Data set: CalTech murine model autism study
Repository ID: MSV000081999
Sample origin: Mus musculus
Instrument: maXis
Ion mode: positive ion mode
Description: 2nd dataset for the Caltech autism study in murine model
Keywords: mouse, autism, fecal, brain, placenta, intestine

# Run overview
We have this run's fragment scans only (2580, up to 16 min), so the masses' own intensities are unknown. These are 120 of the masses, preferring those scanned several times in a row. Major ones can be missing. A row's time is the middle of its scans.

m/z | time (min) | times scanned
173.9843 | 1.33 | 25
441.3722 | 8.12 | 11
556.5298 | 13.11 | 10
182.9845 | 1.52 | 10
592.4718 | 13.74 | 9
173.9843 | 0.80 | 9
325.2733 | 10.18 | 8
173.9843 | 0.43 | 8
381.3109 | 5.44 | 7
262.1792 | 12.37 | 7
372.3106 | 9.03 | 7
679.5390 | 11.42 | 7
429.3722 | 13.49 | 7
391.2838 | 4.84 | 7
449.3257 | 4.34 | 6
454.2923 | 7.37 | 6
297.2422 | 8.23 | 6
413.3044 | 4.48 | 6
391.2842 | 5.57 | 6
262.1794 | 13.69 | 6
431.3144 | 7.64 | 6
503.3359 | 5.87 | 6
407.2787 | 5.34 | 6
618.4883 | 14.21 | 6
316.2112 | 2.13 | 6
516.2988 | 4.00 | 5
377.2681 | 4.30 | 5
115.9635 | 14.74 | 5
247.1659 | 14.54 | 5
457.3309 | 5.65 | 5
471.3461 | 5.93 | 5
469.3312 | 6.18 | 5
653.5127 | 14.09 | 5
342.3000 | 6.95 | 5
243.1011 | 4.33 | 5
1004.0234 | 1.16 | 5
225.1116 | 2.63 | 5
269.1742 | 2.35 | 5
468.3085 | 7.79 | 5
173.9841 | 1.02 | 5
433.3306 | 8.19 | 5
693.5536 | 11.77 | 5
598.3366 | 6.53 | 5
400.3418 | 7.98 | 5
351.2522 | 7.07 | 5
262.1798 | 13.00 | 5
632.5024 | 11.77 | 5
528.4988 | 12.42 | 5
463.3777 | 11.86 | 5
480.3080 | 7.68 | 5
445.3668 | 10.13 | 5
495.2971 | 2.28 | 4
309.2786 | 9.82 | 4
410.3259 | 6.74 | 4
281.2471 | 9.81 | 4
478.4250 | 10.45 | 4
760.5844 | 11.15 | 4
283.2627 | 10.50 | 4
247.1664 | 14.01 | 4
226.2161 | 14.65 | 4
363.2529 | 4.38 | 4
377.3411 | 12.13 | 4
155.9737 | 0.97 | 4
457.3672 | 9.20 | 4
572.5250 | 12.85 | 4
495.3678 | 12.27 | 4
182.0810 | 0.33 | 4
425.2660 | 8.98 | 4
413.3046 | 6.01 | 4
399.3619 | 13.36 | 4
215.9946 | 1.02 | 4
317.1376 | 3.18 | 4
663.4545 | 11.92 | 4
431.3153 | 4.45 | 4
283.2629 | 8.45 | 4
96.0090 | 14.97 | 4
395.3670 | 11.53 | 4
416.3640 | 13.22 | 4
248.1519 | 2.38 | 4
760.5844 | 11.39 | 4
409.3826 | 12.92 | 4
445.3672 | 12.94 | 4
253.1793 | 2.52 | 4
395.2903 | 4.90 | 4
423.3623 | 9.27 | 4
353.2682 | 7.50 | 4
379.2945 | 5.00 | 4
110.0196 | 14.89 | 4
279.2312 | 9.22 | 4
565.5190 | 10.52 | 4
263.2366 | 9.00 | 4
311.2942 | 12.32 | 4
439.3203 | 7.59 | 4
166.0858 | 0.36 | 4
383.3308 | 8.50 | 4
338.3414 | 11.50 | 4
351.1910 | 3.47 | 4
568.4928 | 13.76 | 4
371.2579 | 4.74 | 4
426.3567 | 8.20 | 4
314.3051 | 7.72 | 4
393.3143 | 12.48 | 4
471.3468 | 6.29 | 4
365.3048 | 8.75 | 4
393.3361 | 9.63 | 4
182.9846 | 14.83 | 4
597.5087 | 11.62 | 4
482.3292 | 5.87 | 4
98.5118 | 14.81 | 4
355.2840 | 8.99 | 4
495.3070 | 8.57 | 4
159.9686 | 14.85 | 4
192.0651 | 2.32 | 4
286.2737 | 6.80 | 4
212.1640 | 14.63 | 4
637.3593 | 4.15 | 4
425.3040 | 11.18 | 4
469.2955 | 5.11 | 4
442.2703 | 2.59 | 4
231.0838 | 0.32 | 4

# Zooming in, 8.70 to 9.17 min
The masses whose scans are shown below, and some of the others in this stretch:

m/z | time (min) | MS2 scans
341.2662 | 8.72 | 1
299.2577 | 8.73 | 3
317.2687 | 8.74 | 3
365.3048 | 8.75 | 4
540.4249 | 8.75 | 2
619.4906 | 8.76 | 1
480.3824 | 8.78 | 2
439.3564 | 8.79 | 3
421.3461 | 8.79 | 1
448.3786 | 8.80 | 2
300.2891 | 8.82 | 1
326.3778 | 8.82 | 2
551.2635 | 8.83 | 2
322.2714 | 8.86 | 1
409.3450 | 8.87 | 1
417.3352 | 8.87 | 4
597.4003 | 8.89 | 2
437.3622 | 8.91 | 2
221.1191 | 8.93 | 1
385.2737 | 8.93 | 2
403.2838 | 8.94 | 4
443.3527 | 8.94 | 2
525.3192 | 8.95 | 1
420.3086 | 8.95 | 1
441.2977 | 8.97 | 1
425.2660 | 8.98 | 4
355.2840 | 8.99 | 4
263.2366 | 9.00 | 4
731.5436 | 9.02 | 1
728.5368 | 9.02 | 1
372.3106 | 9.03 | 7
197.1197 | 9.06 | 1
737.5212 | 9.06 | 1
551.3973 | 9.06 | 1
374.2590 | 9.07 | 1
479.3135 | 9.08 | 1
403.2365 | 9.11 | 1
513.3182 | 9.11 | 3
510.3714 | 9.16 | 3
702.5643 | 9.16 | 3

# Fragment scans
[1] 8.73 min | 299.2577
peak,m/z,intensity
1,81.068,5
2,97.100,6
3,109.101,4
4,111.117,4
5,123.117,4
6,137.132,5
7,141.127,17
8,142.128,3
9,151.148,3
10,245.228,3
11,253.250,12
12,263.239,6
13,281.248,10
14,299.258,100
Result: C18H35O3+; most likely C18H34O3 as [M+H]+. No structure assigned. Estimated probability 0.83.
Chance of each structure for C18H34O3 [M+H]+: 10-Oxooctadecanoic acid, CCCCCCCCC(=O)CCCCCCCCC(=O)O 0.25 | FA 18:1+1O, CCCCCCCCC1OC1CCCCCCCC(=O)O 0.05 | other 0.70
Peaks: 299.258 = C18H35O3+ precursor | 151.148 = C11H19+ loss of C7H16O3 | 141.127 = C9H17O+ loss of C9H18O2 | 137.132 = C10H17+ loss of C8H18O3 | 123.117 = C9H15+ loss of C9H20O3 | 111.117 = C8H15+ loss of C10H20O3 | 109.101 = C8H13+ loss of C10H22O3 | 97.100 = C7H13+

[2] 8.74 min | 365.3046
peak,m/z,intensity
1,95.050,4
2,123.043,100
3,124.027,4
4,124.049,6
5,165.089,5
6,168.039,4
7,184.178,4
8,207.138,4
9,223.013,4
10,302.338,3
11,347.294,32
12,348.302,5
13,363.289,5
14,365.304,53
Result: C23H41O3+; most likely C23H40O3 as [M+H]+. No structure assigned. A better scan would help confirm this. Estimated probability 0.74.
Peaks: 365.304 = C23H41O3+ precursor | 347.294 = C23H39O2+ loss of H2O | 207.138 = C13H19O2+ loss of C10H22O | 123.043 = C7H7O2+

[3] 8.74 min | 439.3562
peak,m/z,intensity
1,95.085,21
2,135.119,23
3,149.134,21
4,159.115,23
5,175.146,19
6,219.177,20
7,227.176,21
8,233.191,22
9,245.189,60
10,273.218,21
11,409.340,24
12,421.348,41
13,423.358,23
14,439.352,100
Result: Low-mass fragments fit 95.085 C7H11+.

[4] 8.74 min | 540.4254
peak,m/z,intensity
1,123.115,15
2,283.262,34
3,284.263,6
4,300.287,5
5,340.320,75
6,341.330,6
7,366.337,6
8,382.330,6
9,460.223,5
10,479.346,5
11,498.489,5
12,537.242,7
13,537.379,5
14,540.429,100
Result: Ranked ion formulas (unconfirmed): C31H58NO6+ 0.25.

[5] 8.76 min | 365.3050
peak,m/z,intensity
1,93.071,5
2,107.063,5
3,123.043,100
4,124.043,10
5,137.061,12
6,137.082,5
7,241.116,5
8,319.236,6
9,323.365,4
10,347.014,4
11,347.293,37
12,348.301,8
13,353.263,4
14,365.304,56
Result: C23H41O3+; most likely C23H40O3 as [M+H]+. No structure assigned. A better scan would help confirm this. Estimated probability 0.75.
Peaks: 365.304 = C23H41O3+ precursor | 347.293 = C23H39O2+ loss of H2O | 123.043 = C7H7O2+

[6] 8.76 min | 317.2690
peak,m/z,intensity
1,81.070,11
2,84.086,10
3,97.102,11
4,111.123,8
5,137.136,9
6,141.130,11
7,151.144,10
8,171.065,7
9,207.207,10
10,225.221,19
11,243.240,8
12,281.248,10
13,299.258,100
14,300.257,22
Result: Tentatively the lipid MG 15:0 (C18H36O4, [M+H]+). Estimated probability 0.58.
Peaks: 299.258 = C18H35O3+ loss of H2O | 225.221 = C15H29O+ loss of C3H8O3 | 81.070 = C6H9+

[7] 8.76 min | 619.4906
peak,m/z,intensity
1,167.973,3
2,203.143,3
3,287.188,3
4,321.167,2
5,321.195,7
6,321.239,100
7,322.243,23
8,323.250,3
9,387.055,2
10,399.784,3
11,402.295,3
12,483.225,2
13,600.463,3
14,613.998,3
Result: Appears at about the same time as scan 1, and the two masses fit one molecule, C18H34O3, as [M+H]+ there and [2M+Na]+ here. So this ion is probably C36H68NaO6+.
Peaks: 321.239 = C18H34NaO3+

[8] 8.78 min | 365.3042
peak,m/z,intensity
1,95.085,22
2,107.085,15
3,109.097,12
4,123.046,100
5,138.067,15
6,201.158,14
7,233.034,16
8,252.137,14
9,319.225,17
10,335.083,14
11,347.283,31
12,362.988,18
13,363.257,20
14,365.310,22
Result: Tentative composition C23H41O3+. Much of the strong signal is not assigned to this ion.

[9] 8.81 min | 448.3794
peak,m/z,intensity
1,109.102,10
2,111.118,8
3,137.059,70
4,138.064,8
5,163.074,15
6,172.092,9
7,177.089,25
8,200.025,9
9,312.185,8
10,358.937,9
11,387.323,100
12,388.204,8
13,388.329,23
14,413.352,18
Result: The ion is C28H50NO3+. A better scan would help confirm this.

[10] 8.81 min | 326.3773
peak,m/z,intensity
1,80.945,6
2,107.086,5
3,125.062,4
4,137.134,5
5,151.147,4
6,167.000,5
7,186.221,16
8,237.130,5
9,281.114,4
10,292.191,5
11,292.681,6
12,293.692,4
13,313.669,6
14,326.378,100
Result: The ion is C22H48N+.

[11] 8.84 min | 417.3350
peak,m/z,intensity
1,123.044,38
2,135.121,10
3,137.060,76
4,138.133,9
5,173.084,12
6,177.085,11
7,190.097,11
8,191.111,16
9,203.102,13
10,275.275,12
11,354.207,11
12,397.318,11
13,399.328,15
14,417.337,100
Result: Tentative composition C27H45O3+.

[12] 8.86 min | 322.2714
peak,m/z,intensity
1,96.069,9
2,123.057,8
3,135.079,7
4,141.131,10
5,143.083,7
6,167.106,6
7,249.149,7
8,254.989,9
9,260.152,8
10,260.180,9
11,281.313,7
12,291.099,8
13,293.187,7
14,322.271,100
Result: The ion is C18H37NNaO2+. This ion alone may not settle the call.

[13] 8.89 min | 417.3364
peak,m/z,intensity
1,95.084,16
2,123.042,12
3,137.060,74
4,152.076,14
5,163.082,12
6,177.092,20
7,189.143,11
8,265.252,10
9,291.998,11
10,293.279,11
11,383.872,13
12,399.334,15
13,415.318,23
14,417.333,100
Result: Tentative composition C27H45O3+.

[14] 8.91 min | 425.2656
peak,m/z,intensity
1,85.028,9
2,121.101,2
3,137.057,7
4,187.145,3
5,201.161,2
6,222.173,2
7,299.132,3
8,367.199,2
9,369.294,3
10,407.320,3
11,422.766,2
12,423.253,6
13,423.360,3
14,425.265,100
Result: Tentative composition C25H38NaO4+. This ion alone may not settle the call.

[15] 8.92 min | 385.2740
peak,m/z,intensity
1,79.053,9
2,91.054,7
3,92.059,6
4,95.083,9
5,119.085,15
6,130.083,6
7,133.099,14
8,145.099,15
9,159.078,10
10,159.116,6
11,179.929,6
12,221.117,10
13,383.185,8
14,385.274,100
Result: Tentative composition C25H37O3+. A better scan would help confirm this.

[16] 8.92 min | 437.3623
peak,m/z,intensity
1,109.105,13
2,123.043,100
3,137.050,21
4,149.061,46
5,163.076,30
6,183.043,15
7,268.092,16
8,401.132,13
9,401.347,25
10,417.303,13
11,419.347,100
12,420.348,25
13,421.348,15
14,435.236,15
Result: Tentative composition C27H49O4+.

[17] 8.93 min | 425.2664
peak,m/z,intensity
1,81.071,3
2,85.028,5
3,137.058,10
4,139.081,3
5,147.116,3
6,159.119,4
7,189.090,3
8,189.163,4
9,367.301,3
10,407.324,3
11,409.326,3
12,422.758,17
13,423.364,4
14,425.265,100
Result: Tentative composition C25H38NaO4+. This ion alone may not settle the call.

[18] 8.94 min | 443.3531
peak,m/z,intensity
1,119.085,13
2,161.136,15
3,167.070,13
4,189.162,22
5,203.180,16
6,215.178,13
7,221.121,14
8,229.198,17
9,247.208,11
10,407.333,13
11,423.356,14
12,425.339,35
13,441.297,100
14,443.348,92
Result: Tentative composition C29H47O3+. A better scan would help confirm this.

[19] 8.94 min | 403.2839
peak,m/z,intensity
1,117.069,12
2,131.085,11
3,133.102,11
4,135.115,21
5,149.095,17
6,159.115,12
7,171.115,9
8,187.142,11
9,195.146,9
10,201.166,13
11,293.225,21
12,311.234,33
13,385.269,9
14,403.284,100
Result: The ion is C25H39O4+.

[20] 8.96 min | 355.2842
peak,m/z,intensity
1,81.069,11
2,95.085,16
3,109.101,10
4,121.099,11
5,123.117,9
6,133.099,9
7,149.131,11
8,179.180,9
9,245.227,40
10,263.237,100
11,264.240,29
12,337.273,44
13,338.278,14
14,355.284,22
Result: The ion is C21H39O4+. A better scan would help confirm this.

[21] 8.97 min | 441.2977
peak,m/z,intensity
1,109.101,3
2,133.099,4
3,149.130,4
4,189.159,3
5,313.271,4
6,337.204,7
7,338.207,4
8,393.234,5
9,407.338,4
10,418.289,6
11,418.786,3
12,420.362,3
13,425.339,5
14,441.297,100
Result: Low-mass fragments fit 109.101 C8H13+.

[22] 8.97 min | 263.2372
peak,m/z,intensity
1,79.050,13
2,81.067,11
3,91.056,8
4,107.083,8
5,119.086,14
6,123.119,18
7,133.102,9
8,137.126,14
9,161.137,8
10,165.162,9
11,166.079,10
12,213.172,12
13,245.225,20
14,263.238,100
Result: Tentative composition C18H31O+. Possibly formed in the source.

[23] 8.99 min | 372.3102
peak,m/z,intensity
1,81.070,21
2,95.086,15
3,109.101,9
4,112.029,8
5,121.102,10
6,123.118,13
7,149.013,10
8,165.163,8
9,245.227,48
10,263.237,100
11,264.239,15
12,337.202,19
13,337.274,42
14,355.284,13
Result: C21H42NO4+; most likely C21H38O4 as [M+NH4]+. No structure assigned. Estimated probability 0.90.
Peaks: 355.284 = C21H39O4+ loss of NH3 | 337.274 = C21H37O3+ loss of H2O + NH3 | 263.237 = C18H31O+ | 165.163 = C12H21+ | 121.102 = C9H13+ | 109.101 = C8H13+ | 81.070 = C6H9+

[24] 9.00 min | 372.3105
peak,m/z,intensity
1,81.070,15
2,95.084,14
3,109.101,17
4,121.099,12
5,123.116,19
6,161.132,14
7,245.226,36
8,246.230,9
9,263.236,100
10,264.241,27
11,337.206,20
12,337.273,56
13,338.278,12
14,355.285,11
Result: C21H42NO4+; most likely C21H38O4 as [M+NH4]+. No structure assigned. Estimated probability 0.97.
Peaks: 337.273 = C21H37O3+ loss of H2O + NH3 | 263.236 = C18H31O+ | 245.226 = C18H29+ | 161.132 = C12H17+ | 123.116 = C9H15+ | 109.101 = C8H13+ | 81.070 = C6H9+

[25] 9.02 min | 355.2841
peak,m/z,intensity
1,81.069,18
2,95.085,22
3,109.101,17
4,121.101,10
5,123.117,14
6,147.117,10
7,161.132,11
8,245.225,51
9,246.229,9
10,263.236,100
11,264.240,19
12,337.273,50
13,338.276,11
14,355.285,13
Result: Comes out with scan 23, and together they fit one molecule, C21H38O4, as [M+NH4]+ there and [M+H]+ here. [M+H]+ of MG 18:2, C21H38O4; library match, given at the level the spectrum supports. (monoacylglycerol).
Peaks: 355.285 = C21H39O4+ precursor | 337.273 = C21H37O3+ loss of H2O | 263.236 = C18H31O+ loss of C3H8O3 | 245.225 = C18H29+ | 161.132 = C12H17+ | 147.117 = C11H15+ | 123.117 = C9H15+ | 121.101 = C9H13+ | 109.101 = C8H13+ | 95.085 = C7H11+ | 81.069 = C6H9+

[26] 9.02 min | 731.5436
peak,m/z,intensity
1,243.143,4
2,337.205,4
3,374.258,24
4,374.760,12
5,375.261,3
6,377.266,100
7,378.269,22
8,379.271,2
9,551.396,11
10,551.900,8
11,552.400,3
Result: Appears at about the same time as scan 25, and the two masses fit one molecule, C21H38O4, as [M+H]+ there and [2M+Na]+ here. Tentatively the lipid MG 18:2 (C21H38O4, [2M+Na]+). This ion alone may not settle the call. Estimated probability 0.66.
Peaks: 377.266 = C21H38NaO4+

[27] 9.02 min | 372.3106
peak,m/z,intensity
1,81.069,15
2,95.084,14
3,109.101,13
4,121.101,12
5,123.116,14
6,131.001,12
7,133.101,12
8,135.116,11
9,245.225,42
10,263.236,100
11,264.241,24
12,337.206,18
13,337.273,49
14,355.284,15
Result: Comes out with scan 25, and the two masses fit one molecule, C21H38O4, as [M+H]+ there and [M+NH4]+ here. So this ion is probably C21H42NO4+.
Peaks: 355.284 = C21H39O4+ loss of NH3 | 337.273 = C21H37O3+ loss of H2O + NH3 | 263.236 = C18H31O+ | 245.225 = C18H29+ | 135.116 = C10H15+ | 133.101 = C10H13+ | 123.116 = C9H15+ | 121.101 = C9H13+ | 109.101 = C8H13+ | 81.069 = C6H9+

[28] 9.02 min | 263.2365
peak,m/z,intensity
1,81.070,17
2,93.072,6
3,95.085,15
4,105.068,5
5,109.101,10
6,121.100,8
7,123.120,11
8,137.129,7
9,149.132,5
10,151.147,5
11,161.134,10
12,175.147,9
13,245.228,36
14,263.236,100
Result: The ion is C18H31O+. A better scan would help confirm this.

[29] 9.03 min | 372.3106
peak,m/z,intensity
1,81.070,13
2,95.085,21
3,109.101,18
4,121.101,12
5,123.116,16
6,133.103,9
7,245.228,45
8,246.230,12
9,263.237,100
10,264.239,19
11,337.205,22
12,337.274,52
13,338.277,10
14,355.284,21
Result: Comes out with scan 25, and together they fit one molecule, C21H38O4, as [M+H]+ there and [M+NH4]+ here. That would make the ion C21H42NO4+.
Peaks: 355.284 = C21H39O4+ loss of NH3 | 263.237 = C18H31O+ | 123.116 = C9H15+ | 121.101 = C9H13+ | 109.101 = C8H13+ | 95.085 = C7H11+ | 81.070 = C6H9+

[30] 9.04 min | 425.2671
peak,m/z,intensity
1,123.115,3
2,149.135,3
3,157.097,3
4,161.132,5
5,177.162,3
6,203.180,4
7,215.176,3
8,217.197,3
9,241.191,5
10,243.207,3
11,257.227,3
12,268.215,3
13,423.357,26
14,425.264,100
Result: Low-mass fragments fit 161.132 C12H17+, 157.097 C7H13N2O2+.

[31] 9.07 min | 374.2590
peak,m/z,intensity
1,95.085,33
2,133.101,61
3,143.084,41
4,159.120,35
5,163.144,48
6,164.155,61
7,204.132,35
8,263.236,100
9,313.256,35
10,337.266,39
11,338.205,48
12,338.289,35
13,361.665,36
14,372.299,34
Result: Ranked ion formulas (unconfirmed): C25H32N3+ 0.12. Low-mass fragments fit 163.144 C7H19N2O2+, 133.101 C10H13+, 95.085 C7H11+.

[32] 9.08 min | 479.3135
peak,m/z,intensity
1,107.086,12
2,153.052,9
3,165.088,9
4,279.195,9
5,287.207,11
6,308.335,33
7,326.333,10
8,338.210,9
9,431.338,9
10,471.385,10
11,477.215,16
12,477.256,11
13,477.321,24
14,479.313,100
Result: Not annotated.

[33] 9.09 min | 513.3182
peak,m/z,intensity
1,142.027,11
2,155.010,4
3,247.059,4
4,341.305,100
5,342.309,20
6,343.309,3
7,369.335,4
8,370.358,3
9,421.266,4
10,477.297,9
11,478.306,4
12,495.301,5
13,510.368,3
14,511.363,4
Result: Tentatively the lipid LPG 18:0 (C24H49O9P, [M+H]+). A better scan would help confirm this. Estimated probability 0.61.
Peaks: 477.297 = C24H46O7P+ loss of 2 H2O | 369.335 = C23H45O3+ loss of CH5O6P | 341.305 = C21H41O3+ loss of C3H9O6P | 142.027 = C6H6O4+•

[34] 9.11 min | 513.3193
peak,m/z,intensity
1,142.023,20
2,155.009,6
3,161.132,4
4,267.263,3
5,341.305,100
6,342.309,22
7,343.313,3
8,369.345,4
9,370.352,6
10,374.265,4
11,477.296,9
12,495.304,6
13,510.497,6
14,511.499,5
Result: Tentatively the lipid LPG 18:0 (C24H49O9P, [M+H]+). A better scan would help confirm this. Estimated probability 0.64.
Peaks: 477.296 = C24H46O7P+ loss of 2 H2O | 341.305 = C21H41O3+ loss of C3H9O6P | 155.009 = C3H8O5P+

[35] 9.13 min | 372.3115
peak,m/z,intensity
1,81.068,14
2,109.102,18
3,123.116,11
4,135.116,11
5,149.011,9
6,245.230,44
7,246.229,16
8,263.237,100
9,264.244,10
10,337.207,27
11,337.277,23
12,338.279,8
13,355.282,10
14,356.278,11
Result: Appears at about the same time as scan 25, and the two masses fit one molecule, C21H38O4, as [M+H]+ there and [M+NH4]+ here. So this ion is probably C21H42NO4+.

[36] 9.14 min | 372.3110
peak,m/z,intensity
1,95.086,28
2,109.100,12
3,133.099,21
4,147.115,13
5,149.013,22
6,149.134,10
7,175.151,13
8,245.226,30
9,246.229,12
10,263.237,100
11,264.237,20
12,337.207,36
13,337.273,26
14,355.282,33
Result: Appears at about the same time as scan 25, and the two masses fit one molecule, C21H38O4, as [M+H]+ there and [M+NH4]+ here. Tentatively the lipid MG 18:2 (C21H38O4, [M+NH4]+).

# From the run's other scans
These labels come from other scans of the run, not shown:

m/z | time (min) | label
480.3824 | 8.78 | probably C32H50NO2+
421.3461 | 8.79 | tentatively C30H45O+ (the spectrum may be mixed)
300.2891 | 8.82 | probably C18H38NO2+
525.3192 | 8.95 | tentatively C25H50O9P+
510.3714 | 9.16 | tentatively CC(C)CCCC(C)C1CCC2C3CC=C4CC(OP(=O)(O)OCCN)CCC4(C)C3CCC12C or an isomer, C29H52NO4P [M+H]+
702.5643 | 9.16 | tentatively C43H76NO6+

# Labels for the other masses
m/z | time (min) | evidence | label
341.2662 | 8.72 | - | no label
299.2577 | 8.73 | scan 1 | probably C18H34O3 [M+H]+
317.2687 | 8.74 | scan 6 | tentatively MG 15:0, C18H36O4 [M+H]+
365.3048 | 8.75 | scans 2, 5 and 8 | probably C23H40O3 [M+H]+
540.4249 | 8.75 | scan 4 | no label
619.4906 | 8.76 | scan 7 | tentatively C36H68NaO6+
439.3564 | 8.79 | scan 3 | no label
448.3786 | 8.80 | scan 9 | probably C28H50NO3+
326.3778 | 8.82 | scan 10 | probably C22H48N+
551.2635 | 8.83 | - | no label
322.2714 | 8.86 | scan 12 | probably C18H37NNaO2+
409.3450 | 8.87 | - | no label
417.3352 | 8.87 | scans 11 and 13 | tentatively C27H45O3+
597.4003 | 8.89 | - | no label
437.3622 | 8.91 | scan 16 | tentatively C27H49O4+
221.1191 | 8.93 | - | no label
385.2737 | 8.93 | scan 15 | tentatively C25H37O3+
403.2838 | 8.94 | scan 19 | probably C25H39O4+
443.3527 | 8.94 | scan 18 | tentatively C29H47O3+
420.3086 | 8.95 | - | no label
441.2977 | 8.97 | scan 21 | no label
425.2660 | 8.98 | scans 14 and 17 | tentatively C25H38NaO4+
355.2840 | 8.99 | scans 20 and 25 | putatively MG 18:2, C21H38O4 [M+H]+
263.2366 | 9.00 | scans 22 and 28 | tentatively C18H31O+
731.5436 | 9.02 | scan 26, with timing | probably [2M+Na]+ of the molecule that gives 355.2840 (putatively MG 18:2)
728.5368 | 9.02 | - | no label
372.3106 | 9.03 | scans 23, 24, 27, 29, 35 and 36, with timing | probably [M+NH4]+ of the molecule that gives 355.2840 (putatively MG 18:2)
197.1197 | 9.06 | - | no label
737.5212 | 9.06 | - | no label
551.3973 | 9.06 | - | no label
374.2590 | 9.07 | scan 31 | no label
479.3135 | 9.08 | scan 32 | no label
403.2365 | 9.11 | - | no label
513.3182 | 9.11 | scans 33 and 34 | tentatively LPG 18:0, C24H49O9P [M+H]+

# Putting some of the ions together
- At 8.99 min, 3 masses probably come from one molecule, putatively MG 18:2 (C21H38O4): 355.2840 [M+H]+, 372.3106 [M+NH4]+ and 731.5436 [2M+Na]+.